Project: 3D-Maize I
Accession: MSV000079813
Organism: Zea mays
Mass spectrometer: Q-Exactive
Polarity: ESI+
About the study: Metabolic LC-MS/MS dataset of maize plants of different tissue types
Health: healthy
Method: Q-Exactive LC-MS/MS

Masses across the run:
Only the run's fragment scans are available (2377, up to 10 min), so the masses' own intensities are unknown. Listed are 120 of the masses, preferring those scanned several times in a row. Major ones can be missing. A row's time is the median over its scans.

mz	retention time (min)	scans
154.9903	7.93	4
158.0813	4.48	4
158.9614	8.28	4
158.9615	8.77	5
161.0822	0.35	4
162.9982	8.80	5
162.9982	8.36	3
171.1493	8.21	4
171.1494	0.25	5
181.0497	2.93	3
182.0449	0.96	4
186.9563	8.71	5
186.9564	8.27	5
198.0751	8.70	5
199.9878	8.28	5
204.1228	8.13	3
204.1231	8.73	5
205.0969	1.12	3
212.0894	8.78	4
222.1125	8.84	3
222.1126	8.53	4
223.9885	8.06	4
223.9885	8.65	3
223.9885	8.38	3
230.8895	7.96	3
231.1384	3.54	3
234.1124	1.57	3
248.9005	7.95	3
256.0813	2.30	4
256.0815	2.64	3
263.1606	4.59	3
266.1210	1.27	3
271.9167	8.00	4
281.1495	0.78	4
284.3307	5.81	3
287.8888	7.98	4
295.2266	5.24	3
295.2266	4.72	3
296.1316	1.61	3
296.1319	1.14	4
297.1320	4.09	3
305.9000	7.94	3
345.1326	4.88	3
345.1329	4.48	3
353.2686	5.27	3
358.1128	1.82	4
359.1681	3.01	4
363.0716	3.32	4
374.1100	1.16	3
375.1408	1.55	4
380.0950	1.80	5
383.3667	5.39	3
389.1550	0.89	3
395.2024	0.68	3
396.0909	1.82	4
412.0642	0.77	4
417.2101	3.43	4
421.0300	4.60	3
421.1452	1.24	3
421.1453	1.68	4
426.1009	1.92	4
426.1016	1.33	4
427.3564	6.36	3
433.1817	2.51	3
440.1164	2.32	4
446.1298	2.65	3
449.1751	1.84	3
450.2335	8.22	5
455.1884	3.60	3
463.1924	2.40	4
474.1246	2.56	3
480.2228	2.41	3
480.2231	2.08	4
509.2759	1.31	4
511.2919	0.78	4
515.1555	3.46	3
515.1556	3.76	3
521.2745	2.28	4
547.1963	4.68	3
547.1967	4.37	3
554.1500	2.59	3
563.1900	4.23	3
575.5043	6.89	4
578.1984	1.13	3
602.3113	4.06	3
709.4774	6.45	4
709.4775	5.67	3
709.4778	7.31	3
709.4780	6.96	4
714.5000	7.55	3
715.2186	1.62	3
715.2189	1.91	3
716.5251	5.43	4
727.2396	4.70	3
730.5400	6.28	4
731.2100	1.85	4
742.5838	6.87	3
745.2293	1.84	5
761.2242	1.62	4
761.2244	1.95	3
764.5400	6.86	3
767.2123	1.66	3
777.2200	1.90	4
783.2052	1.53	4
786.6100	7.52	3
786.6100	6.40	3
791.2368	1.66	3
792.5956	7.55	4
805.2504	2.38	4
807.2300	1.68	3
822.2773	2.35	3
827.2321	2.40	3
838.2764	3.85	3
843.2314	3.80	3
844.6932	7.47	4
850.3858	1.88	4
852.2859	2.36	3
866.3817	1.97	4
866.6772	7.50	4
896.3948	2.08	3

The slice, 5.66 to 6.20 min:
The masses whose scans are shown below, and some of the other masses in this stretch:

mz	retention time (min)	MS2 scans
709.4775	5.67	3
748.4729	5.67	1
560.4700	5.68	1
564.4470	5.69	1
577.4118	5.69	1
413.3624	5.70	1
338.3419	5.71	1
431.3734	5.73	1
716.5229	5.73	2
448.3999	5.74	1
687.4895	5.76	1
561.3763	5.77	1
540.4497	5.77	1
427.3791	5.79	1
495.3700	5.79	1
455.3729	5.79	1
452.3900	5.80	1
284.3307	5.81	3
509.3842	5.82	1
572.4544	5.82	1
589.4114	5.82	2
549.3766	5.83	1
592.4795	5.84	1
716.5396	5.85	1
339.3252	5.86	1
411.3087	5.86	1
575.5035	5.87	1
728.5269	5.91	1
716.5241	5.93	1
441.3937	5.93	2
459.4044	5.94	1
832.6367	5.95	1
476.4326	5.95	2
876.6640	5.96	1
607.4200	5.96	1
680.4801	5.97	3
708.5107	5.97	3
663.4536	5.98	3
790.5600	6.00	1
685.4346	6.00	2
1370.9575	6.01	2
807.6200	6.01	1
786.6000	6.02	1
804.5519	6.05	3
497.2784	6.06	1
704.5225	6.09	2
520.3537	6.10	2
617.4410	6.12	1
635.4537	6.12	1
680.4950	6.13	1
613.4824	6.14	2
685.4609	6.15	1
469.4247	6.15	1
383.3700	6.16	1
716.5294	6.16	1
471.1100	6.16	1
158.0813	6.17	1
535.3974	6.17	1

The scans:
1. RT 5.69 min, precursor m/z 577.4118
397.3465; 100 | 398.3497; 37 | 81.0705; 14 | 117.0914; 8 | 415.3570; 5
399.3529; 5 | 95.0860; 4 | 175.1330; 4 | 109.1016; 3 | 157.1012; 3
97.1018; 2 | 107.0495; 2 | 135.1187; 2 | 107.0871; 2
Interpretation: C34H57O7+; most likely C34H56O7 as [M+H]+. No structure assigned. Confidence 0.95. Likely class: Steroids and steroid derivatives.
Ranked candidates for C34H56O7 [M+H]+: 0.11 CC(C)C(C)CCC(C)C1CCC2C3C(=O)C=C4CC(OC5OC(CO)C(O)C(O)C5O)CCC4(C)C3CCC12C (in silico); 0.04 CC(C)C(C)CCC(C)C1CCC2C3CC=C4CC(OC5OC(CO)C(O)C(O)C5O)CCC4(C)C3C(=O)CC12C; 0.85 other
Assigned peaks: 81.0705 C6H9+; 95.0860 C7H11+; 117.0914 C6H13O2+; 397.3465 C28H45O+; 415.3570 C28H47O2+

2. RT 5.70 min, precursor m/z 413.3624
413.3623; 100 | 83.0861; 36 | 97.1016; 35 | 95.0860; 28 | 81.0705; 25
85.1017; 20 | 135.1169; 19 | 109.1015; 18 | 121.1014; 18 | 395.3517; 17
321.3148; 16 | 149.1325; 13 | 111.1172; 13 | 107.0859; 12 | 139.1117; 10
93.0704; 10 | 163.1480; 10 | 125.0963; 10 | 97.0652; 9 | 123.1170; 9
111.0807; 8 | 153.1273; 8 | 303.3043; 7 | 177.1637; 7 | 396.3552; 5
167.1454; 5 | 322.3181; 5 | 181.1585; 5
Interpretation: The ion is C25H49O4+. Confidence 0.99.
Assigned peaks: 81.0705 C6H9+; 83.0861 C6H11+; 85.1017 C6H13+; 93.0704 C7H9+; 95.0860 C7H11+; 97.0652 C6H9O+; 97.1016 C7H13+; 107.0859 C8H11+; 109.1015 C8H13+; 111.0807 C7H11O+; 111.1172 C8H15+; 121.1014 C9H13+; 123.1170 C9H15+; 125.0963 C8H13O+; 135.1169 C10H15+; 139.1117 C9H15O+; 149.1325 C11H17+; 153.1273 C10H17O+; 163.1480 C12H19+; 177.1637 C13H21+; 181.1585 C12H21O+; 303.3043 C22H39+; 321.3148 C22H41O+; 395.3517 C25H47O3+; 413.3623 C25H49O4+ (precursor)

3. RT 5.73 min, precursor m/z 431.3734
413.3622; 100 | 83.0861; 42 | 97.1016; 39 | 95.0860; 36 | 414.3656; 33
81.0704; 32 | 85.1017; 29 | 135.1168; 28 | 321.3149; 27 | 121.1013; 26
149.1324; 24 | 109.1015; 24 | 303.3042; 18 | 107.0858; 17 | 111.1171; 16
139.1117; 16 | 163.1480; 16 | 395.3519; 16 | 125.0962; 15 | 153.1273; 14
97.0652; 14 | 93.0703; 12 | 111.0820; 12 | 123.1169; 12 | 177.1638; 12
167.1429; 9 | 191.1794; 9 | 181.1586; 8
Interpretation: C25H51O5+; most likely C25H50O5 as [M+H]+. No structure assigned. Confidence 0.96. Likely class: Fatty Acyls.
Assigned peaks: 81.0704 C6H9+; 83.0861 C6H11+; 85.1017 C6H13+; 93.0703 C7H9+; 95.0860 C7H11+; 97.0652 C6H9O+; 97.1016 C7H13+; 107.0858 C8H11+; 109.1015 C8H13+; 111.1171 C8H15+; 121.1013 C9H13+; 123.1169 C9H15+; 125.0962 C8H13O+; 135.1168 C10H15+; 139.1117 C9H15O+; 149.1324 C11H17+; 153.1273 C10H17O+; 163.1480 C12H19+; 167.1429 C11H19O+; 177.1638 C13H21+; 181.1586 C12H21O+; 191.1794 C14H23+; 303.3042 C22H39+; 321.3149 C22H41O+; 395.3519 C25H47O3+; 413.3622 C25H49O4+

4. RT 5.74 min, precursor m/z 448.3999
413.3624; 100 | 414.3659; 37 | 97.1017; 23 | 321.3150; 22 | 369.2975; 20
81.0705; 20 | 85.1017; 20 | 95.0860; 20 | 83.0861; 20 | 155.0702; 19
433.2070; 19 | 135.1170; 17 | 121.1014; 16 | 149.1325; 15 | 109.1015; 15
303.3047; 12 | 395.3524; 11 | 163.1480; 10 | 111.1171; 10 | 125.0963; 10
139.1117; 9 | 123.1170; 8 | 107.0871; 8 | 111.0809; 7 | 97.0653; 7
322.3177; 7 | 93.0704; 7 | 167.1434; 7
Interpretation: Appears at about the same time as scan 3, and the two masses fit one molecule, C25H50O5, as [M+H]+ there and [M+NH4]+ here. A weak lead: MG 22:0;O, C25H50O5, [M+NH4]+. Confidence 0.64.
Assigned peaks: 81.0705 C6H9+; 83.0861 C6H11+; 85.1017 C6H13+; 93.0704 C7H9+; 95.0860 C7H11+; 97.0653 C6H9O+; 97.1017 C7H13+; 109.1015 C8H13+; 111.0809 C7H11O+; 111.1171 C8H15+; 121.1014 C9H13+; 123.1170 C9H15+; 125.0963 C8H13O+; 135.1170 C10H15+; 139.1117 C9H15O+; 149.1325 C11H17+; 155.0702 C8H11O3+; 163.1480 C12H19+; 167.1434 C11H19O+; 303.3047 C22H39+; 321.3150 C22H41O+; 395.3524 C25H47O3+; 413.3624 C25H49O4+

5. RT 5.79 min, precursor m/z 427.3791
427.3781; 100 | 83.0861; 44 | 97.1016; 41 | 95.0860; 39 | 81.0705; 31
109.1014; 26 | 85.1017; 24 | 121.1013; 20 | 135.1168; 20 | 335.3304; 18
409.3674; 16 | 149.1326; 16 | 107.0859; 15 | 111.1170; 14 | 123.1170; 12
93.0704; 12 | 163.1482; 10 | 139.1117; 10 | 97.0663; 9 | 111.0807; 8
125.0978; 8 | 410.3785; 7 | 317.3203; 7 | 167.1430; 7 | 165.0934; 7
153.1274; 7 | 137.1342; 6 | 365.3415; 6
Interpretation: The ion is C26H51O4+. Confidence 1.00.
Assigned peaks: 81.0705 C6H9+; 83.0861 C6H11+; 85.1017 C6H13+; 93.0704 C7H9+; 95.0860 C7H11+; 97.1016 C7H13+; 107.0859 C8H11+; 109.1014 C8H13+; 111.0807 C7H11O+; 111.1170 C8H15+; 121.1013 C9H13+; 123.1170 C9H15+; 135.1168 C10H15+; 139.1117 C9H15O+; 149.1326 C11H17+; 153.1274 C10H17O+; 163.1482 C12H19+; 167.1430 C11H19O+; 317.3203 C23H41+; 335.3304 C23H43O+; 365.3415 C24H45O2+; 409.3674 C26H49O3+; 427.3781 C26H51O4+ (precursor)

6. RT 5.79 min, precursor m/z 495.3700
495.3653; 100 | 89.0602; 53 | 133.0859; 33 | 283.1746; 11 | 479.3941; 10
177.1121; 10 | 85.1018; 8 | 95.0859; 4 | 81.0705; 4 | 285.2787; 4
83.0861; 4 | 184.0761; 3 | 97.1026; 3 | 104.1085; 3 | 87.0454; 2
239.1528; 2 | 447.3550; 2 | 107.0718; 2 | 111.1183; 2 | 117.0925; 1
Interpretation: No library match. Formula candidates: C29H51O6+ 0.27. Low-mass fragments fit 95.0859 C7H11+, 89.0602 C4H9O2+, 85.1018 C6H13+, 83.0861 C6H11+, 81.0705 C6H9+.

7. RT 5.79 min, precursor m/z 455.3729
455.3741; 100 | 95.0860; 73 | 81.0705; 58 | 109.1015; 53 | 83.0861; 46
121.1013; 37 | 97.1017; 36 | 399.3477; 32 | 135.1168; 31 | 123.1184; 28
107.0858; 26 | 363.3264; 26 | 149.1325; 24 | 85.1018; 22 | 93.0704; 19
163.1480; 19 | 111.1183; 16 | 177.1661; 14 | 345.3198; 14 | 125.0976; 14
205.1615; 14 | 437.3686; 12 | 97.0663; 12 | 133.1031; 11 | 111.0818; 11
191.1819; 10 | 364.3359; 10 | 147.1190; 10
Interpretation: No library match. Formula candidates: C27H51O5+ 0.76. If right, neutral C27H50O5, [M+H]+. If C27H51O5+: fragments: 399.3477 C24H47O4+, 363.3264 C24H43O2+, 163.1480 C12H19+, 149.1325 C11H17+, 135.1168 C10H15+, 121.1013 C9H13+, 109.1015 C8H13+, 107.0858 C8H11+, 97.1017 C7H13+, 95.0860 C7H11+, 93.0704 C7H9+, 85.1018 C6H13+, 83.0861 C6H11+, 81.0705 C6H9+.

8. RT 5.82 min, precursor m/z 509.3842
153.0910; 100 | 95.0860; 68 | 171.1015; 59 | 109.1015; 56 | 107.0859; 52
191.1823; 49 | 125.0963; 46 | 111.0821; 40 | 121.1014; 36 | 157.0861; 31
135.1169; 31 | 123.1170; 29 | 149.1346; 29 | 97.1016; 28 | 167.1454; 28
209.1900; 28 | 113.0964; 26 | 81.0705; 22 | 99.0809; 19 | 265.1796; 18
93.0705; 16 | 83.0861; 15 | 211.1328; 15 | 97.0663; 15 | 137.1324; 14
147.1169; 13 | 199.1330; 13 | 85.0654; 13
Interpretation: The ion is C30H53O6+. Confidence 1.00.
Assigned peaks: 81.0705 C6H9+; 83.0861 C6H11+; 85.0654 C5H9O+; 93.0705 C7H9+; 95.0860 C7H11+; 97.1016 C7H13+; 99.0809 C6H11O+; 107.0859 C8H11+; 109.1015 C8H13+; 113.0964 C7H13O+; 121.1014 C9H13+; 123.1170 C9H15+; 125.0963 C8H13O+; 135.1169 C10H15+; 137.1324 C10H17+; 147.1169 C11H15+; 153.0910 C9H13O2+; 157.0861 C8H13O3+; 171.1015 C9H15O3+; 199.1330 C11H19O3+; 209.1900 C14H25O+; 211.1328 C12H19O3+; 265.1796 C16H25O3+

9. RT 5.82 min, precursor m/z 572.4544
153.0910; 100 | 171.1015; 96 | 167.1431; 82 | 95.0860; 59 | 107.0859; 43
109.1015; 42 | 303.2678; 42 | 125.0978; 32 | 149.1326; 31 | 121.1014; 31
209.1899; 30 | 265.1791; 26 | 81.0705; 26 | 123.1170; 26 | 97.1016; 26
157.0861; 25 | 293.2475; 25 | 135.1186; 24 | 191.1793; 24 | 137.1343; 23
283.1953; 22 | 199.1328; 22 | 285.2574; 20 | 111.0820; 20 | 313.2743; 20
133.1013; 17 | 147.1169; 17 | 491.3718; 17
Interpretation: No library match. Formula candidates: C32H62NO7+ 0.29. Low-mass fragments fit 149.1326 C11H17+, 147.1169 C11H15+, 133.1013 C10H13+, 123.1170 C9H15+, 121.1014 C9H13+, 109.1015 C8H13+, 107.0859 C8H11+, 97.1016 C7H13+, 95.0860 C7H11+, 81.0705 C6H9+.

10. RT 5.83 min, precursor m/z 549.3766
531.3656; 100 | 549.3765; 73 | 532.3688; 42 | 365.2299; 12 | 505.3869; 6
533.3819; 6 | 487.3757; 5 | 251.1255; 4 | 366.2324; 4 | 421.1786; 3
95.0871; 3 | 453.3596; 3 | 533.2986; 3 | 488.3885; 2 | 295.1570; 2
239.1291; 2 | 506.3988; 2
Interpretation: C30H54NaO7+; most likely C30H54O7 as [M+Na]+. No structure assigned. Confidence 0.97.
Assigned peaks: 365.2299 C19H34NaO5+; 487.3757 C29H52NaO4+; 505.3869 C29H54NaO5+; 531.3656 C30H52NaO6+; 549.3765 C30H54NaO7+ (precursor)

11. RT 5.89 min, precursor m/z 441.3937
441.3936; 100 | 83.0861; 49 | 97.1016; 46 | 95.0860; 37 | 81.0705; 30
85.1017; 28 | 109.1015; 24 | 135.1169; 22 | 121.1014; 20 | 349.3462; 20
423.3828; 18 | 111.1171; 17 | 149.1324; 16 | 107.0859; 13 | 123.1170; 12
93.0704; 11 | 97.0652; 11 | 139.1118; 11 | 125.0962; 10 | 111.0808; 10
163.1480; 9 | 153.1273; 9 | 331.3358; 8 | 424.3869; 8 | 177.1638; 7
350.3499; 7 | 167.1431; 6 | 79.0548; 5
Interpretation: The ion is C27H53O4+. Confidence 1.00.
Assigned peaks: 79.0548 C6H7+; 81.0705 C6H9+; 83.0861 C6H11+; 85.1017 C6H13+; 93.0704 C7H9+; 95.0860 C7H11+; 97.0652 C6H9O+; 97.1016 C7H13+; 107.0859 C8H11+; 109.1015 C8H13+; 111.0808 C7H11O+; 111.1171 C8H15+; 121.1014 C9H13+; 123.1170 C9H15+; 125.0962 C8H13O+; 135.1169 C10H15+; 139.1118 C9H15O+; 149.1324 C11H17+; 153.1273 C10H17O+; 163.1480 C12H19+; 167.1431 C11H19O+; 177.1638 C13H21+; 331.3358 C24H43+; 349.3462 C24H45O+; 423.3828 C27H51O3+; 441.3936 C27H53O4+ (precursor)

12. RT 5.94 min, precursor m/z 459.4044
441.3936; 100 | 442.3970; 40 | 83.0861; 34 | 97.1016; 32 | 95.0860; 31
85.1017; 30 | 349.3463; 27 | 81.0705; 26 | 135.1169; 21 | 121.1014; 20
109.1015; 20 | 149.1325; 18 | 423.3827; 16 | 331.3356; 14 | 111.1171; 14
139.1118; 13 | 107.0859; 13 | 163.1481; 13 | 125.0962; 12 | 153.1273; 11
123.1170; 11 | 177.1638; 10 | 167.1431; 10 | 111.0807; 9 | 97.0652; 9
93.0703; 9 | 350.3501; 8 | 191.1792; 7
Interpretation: A weak lead: MG 24:0;O, C27H54O5, [M+H]+. Confidence 0.65.
Assigned peaks: 81.0705 C6H9+; 83.0861 C6H11+; 85.1017 C6H13+; 93.0703 C7H9+; 95.0860 C7H11+; 97.0652 C6H9O+; 97.1016 C7H13+; 107.0859 C8H11+; 109.1015 C8H13+; 111.0807 C7H11O+; 111.1171 C8H15+; 121.1014 C9H13+; 123.1170 C9H15+; 125.0962 C8H13O+; 135.1169 C10H15+; 139.1118 C9H15O+; 149.1325 C11H17+; 153.1273 C10H17O+; 163.1481 C12H19+; 167.1431 C11H19O+; 177.1638 C13H21+; 191.1792 C14H23+; 331.3356 C24H43+; 349.3463 C24H45O+; 423.3827 C27H51O3+; 441.3936 C27H53O4+

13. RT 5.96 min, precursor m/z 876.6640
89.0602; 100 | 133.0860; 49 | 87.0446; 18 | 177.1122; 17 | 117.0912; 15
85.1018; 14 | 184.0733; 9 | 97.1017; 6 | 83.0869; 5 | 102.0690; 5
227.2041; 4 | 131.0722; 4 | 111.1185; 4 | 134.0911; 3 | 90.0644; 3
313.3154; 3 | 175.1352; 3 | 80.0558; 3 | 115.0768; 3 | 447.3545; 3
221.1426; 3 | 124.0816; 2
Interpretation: C44H94NO15+; most likely C44H90O15 as [M+NH4]+. No structure assigned. Confidence 0.95. Likely class: Organooxygen compounds.
Ranked candidates for C44H90O15 [M+NH4]+: 0.43 CCCCCCCCCCCCCCCCOCCOCCOCCOCCOCCOCCOCCOCCOCCOCCOCCOCCOCCOCCO; 0.57 other
Assigned peaks: 85.1018 C6H13+; 87.0446 C4H7O2+; 89.0602 C4H9O2+; 97.1017 C7H13+; 117.0912 C6H13O2+; 133.0860 C6H13O3+; 177.1122 C8H17O4+

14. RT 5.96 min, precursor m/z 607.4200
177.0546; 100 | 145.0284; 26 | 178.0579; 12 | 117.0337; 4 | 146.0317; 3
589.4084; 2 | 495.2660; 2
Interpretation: The ion is C35H59O8+. Confidence 0.99.
Assigned peaks: 145.0284 C9H5O2+; 177.0546 C10H9O3+

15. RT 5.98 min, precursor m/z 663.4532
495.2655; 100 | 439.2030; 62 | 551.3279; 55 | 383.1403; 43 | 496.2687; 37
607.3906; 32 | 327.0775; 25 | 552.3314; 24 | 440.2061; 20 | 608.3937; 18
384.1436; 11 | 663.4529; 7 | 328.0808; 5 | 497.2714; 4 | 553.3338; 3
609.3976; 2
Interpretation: Level 2: Tris(2,4-di-tert-butylphenyl)phosphate | C42H63O4P | [M+H]+ | CC(C)(C)c1ccc(OP(=O)(Oc2ccc(C(C)(C)C)cc2C(C)(C)C)Oc2ccc(C(C)(C)C)cc2C(C)(C)C)c(C(C)(C)C)c1.
Assigned peaks: 327.0775 C18H16O4P+; 383.1403 C22H24O4P+; 439.2030 C26H32O4P+; 495.2655 C30H40O4P+; 551.3279 C34H48O4P+; 607.3906 C38H56O4P+; 663.4529 C42H64O4P+ (precursor)

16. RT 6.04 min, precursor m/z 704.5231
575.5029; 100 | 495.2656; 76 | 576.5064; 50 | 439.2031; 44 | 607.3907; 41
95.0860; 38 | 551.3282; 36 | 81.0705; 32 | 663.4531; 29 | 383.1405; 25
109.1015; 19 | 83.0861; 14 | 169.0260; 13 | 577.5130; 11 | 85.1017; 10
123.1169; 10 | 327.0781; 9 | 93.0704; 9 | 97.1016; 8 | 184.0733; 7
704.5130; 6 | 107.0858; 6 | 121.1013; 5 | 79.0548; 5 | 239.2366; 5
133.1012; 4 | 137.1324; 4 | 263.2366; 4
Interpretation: [M+NH4]+ of C38H71O8P; a weak lead is CCCCC=CCC=CCCCCCCCC(=O)OC(COC(=O)CCCCCCCCCCCCCCCC)COP(=O)(O)OC or something close to it. Confidence 0.52. Likely class: Glycerophospholipids.
Assigned peaks: 79.0548 C6H7+; 81.0705 C6H9+; 83.0861 C6H11+; 85.1017 C6H13+; 93.0704 C7H9+; 95.0860 C7H11+; 97.1016 C7H13+; 107.0858 C8H11+; 109.1015 C8H13+; 121.1013 C9H13+; 123.1169 C9H15+; 133.1012 C10H13+; 137.1324 C10H17+; 169.0260 C4H10O5P+; 184.0733 C5H15NO4P+; 239.2366 C16H31O+; 263.2366 C18H31O+; 575.5029 C37H67O4+

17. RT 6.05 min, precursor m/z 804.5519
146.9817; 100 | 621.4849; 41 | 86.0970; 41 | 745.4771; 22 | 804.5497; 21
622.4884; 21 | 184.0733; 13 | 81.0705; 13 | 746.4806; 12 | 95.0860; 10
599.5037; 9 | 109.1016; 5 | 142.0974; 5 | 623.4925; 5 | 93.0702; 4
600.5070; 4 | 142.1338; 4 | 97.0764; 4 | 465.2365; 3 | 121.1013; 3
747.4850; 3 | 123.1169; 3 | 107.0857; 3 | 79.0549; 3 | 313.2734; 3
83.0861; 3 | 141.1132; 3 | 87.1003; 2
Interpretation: A weak lead: PC 36:4, C44H80NO8P, [M+Na]+. Confidence 0.59.
Assigned peaks: 81.0705 C6H9+; 86.0970 C5H12N+; 93.0702 C7H9+; 95.0860 C7H11+; 109.1016 C8H13+; 146.9817 C2H5NaO4P+; 745.4771 C41H71NaO8P+; 804.5497 C44H80NNaO8P+ (precursor)

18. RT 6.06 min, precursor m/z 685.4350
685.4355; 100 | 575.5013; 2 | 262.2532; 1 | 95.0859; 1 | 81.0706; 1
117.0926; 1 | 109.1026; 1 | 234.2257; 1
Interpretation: Comes out with scan 15, and together they fit one molecule, C42H63O4P, as [M+H]+ there and [M+Na]+ here. That would make the ion C42H63NaO4P+.

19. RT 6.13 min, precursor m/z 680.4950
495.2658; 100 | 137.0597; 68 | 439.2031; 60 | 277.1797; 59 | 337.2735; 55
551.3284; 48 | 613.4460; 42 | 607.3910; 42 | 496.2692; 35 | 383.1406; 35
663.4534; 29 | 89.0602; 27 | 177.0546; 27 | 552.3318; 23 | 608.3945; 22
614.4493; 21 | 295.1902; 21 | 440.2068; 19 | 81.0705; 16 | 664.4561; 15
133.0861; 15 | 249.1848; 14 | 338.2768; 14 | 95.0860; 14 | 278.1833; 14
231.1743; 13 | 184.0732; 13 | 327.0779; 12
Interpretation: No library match. Formula: undetermined. Low-mass fragments fit 95.0860 C7H11+, 89.0602 C4H9O2+, 81.0705 C6H9+.

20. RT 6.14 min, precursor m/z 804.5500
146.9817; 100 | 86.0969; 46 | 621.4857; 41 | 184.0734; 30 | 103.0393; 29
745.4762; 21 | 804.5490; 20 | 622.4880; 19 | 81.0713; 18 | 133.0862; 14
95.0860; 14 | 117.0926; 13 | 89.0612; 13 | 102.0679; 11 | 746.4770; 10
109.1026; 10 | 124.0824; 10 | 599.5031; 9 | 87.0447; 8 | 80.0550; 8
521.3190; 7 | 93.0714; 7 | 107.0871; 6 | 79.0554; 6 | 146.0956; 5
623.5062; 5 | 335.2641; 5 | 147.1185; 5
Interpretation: Likely the lipid PC 36:4 (C44H80NO8P, [M+Na]+). Confidence 0.82.
Assigned peaks: 79.0554 C6H7+; 86.0969 C5H12N+; 87.0447 C4H7O2+; 95.0860 C7H11+; 103.0393 C4H7O3+; 146.9817 C2H5NaO4P+; 745.4762 C41H71NaO8P+; 804.5490 C44H80NNaO8P+ (precursor)

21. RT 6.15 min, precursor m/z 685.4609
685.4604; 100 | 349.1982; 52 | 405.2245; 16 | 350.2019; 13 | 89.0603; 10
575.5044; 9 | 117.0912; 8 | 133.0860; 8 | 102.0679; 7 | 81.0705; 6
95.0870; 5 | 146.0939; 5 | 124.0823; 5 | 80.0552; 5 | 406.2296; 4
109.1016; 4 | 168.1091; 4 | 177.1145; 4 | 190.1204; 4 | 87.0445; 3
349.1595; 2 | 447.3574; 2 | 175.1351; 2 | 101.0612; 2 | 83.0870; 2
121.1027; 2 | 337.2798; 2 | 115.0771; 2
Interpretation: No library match. Formula: undetermined. Low-mass fragments fit 109.1016 C8H13+, 89.0603 C4H9O2+, 87.0445 C4H7O2+, 81.0705 C6H9+.

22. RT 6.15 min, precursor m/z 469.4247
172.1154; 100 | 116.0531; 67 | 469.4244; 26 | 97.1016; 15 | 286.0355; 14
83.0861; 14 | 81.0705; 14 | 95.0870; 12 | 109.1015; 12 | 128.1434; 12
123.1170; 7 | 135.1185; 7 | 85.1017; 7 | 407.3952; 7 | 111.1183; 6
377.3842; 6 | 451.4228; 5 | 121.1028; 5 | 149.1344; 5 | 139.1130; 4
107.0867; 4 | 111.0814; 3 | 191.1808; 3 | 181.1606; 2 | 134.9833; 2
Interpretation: The ion is C29H57O4+. A better scan would help confirm this. Some main peaks are unassigned, so the spectrum may be mixed.

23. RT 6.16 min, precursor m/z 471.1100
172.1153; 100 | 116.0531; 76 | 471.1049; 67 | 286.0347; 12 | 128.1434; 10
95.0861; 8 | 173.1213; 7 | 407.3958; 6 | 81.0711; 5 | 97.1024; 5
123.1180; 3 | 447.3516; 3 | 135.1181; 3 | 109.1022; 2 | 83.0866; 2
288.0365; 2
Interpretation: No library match. Formula: undetermined. Low-mass fragments fit 128.1434 C8H18N+, 95.0861 C7H11+.

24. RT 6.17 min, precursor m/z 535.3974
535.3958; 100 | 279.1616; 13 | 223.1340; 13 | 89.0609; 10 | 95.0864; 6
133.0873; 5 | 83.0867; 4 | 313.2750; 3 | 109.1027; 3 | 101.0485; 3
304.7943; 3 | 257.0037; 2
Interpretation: The ion is C30H56NaO6+. Another ion of the same compound would help confirm this. Confidence 0.94.
Assigned peaks: 83.0867 C6H11+; 95.0864 C7H11+; 223.1340 C13H19O3+; 313.2750 C19H37O3+; 535.3958 C30H56NaO6+ (precursor)

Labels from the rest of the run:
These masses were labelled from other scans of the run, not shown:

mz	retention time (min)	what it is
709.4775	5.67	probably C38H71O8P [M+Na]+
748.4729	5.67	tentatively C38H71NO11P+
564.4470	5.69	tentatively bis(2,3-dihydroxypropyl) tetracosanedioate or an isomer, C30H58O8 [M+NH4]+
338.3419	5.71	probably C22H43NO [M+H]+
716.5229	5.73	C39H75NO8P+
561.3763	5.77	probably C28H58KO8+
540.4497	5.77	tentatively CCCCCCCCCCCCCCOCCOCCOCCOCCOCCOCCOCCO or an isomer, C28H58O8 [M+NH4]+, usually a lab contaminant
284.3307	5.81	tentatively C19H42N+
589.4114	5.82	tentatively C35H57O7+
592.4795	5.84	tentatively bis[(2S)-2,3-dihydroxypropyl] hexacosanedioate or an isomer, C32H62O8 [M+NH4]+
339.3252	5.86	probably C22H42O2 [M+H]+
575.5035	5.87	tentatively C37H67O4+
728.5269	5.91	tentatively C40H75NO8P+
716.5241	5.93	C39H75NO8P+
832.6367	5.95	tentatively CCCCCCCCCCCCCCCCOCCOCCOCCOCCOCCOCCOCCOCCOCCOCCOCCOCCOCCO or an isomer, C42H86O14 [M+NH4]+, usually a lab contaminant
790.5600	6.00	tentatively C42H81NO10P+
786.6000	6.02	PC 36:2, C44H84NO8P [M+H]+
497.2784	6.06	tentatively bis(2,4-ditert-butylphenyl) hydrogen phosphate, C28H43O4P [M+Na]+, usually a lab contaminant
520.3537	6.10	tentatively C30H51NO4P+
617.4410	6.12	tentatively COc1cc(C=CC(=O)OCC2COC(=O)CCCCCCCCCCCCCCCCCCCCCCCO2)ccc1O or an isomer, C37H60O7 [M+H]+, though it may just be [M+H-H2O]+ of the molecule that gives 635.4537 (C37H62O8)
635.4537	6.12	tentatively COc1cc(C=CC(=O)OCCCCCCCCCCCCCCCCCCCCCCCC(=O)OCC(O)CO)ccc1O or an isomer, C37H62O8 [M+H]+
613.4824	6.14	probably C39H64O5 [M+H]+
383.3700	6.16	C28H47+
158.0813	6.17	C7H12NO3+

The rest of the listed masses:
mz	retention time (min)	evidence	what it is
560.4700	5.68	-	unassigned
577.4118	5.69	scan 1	probably C34H56O7 [M+H]+
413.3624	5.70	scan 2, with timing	probably [M+H-H2O]+ of the molecule that gives 448.3999 (tentatively MG 22:0;O)
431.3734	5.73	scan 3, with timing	probably [M+H]+ of the molecule that gives 448.3999 (tentatively MG 22:0;O)
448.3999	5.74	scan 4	tentatively MG 22:0;O, C25H50O5 [M+NH4]+
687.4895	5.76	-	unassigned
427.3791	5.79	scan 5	C26H51O4+
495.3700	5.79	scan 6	unassigned
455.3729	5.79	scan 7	unassigned
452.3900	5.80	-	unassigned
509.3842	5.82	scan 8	C30H53O6+
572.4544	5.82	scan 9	unassigned
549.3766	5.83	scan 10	probably C30H54O7 [M+Na]+
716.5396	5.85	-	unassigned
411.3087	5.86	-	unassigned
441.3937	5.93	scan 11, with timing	probably [M+H-H2O]+ of the molecule that gives 459.4044 (tentatively MG 24:0;O)
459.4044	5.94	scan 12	tentatively MG 24:0;O, C27H54O5 [M+H]+
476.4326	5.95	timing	probably [M+NH4]+ of the molecule that gives 459.4044 (tentatively MG 24:0;O)
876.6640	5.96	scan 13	probably C44H90O15 [M+NH4]+
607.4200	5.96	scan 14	C35H59O8+
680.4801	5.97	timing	probably [M+NH4]+ of the molecule that gives 663.4536 (putatively Tris(2,4-di-tert-butylphenyl)phosphate), usually a lab contaminant
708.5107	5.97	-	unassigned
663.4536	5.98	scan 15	putatively Tris(2,4-di-tert-butylphenyl)phosphate, C42H63O4P [M+H]+, usually a lab contaminant
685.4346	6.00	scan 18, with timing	probably [M+Na]+ of the molecule that gives 663.4536 (putatively Tris(2,4-di-tert-butylphenyl)phosphate), usually a lab contaminant
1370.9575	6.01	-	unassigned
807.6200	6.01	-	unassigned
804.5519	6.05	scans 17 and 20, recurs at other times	likely PC 36:4, C44H80NO8P [M+Na]+ (perhaps background, or a peak's tail)
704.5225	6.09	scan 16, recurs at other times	tentatively CCCCC=CCC=CCCCCCCCC(=O)OC(COC(=O)CCCCCCCCCCCCCCCC)COP(=O)(O)OC or an isomer, C38H71O8P [M+NH4]+ (perhaps background, or a peak's tail)
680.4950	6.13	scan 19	unassigned
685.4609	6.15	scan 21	unassigned
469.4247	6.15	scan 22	probably C29H57O4+ (the spectrum may be mixed)
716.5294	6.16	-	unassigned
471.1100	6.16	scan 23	unassigned
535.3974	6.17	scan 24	probably C30H56NaO6+

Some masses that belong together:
- At 5.74 min, 3 masses probably come from one molecule, tentatively MG 22:0;O (C25H50O5): 448.3999 [M+NH4]+, 431.3734 [M+H]+ and 413.3624 [M+H-H2O]+.
- At 5.94 min, 3 masses probably come from one molecule, tentatively MG 24:0;O (C27H54O5): 459.4044 [M+H]+, 476.4326 [M+NH4]+ and 441.3937 [M+H-H2O]+.
- At 5.98 min, 3 masses probably come from one molecule, putatively Tris(2,4-di-tert-butylphenyl)phosphate (C42H63O4P), usually a lab contaminant: 663.4536 [M+H]+, 685.4346 [M+Na]+ and 680.4801 [M+NH4]+.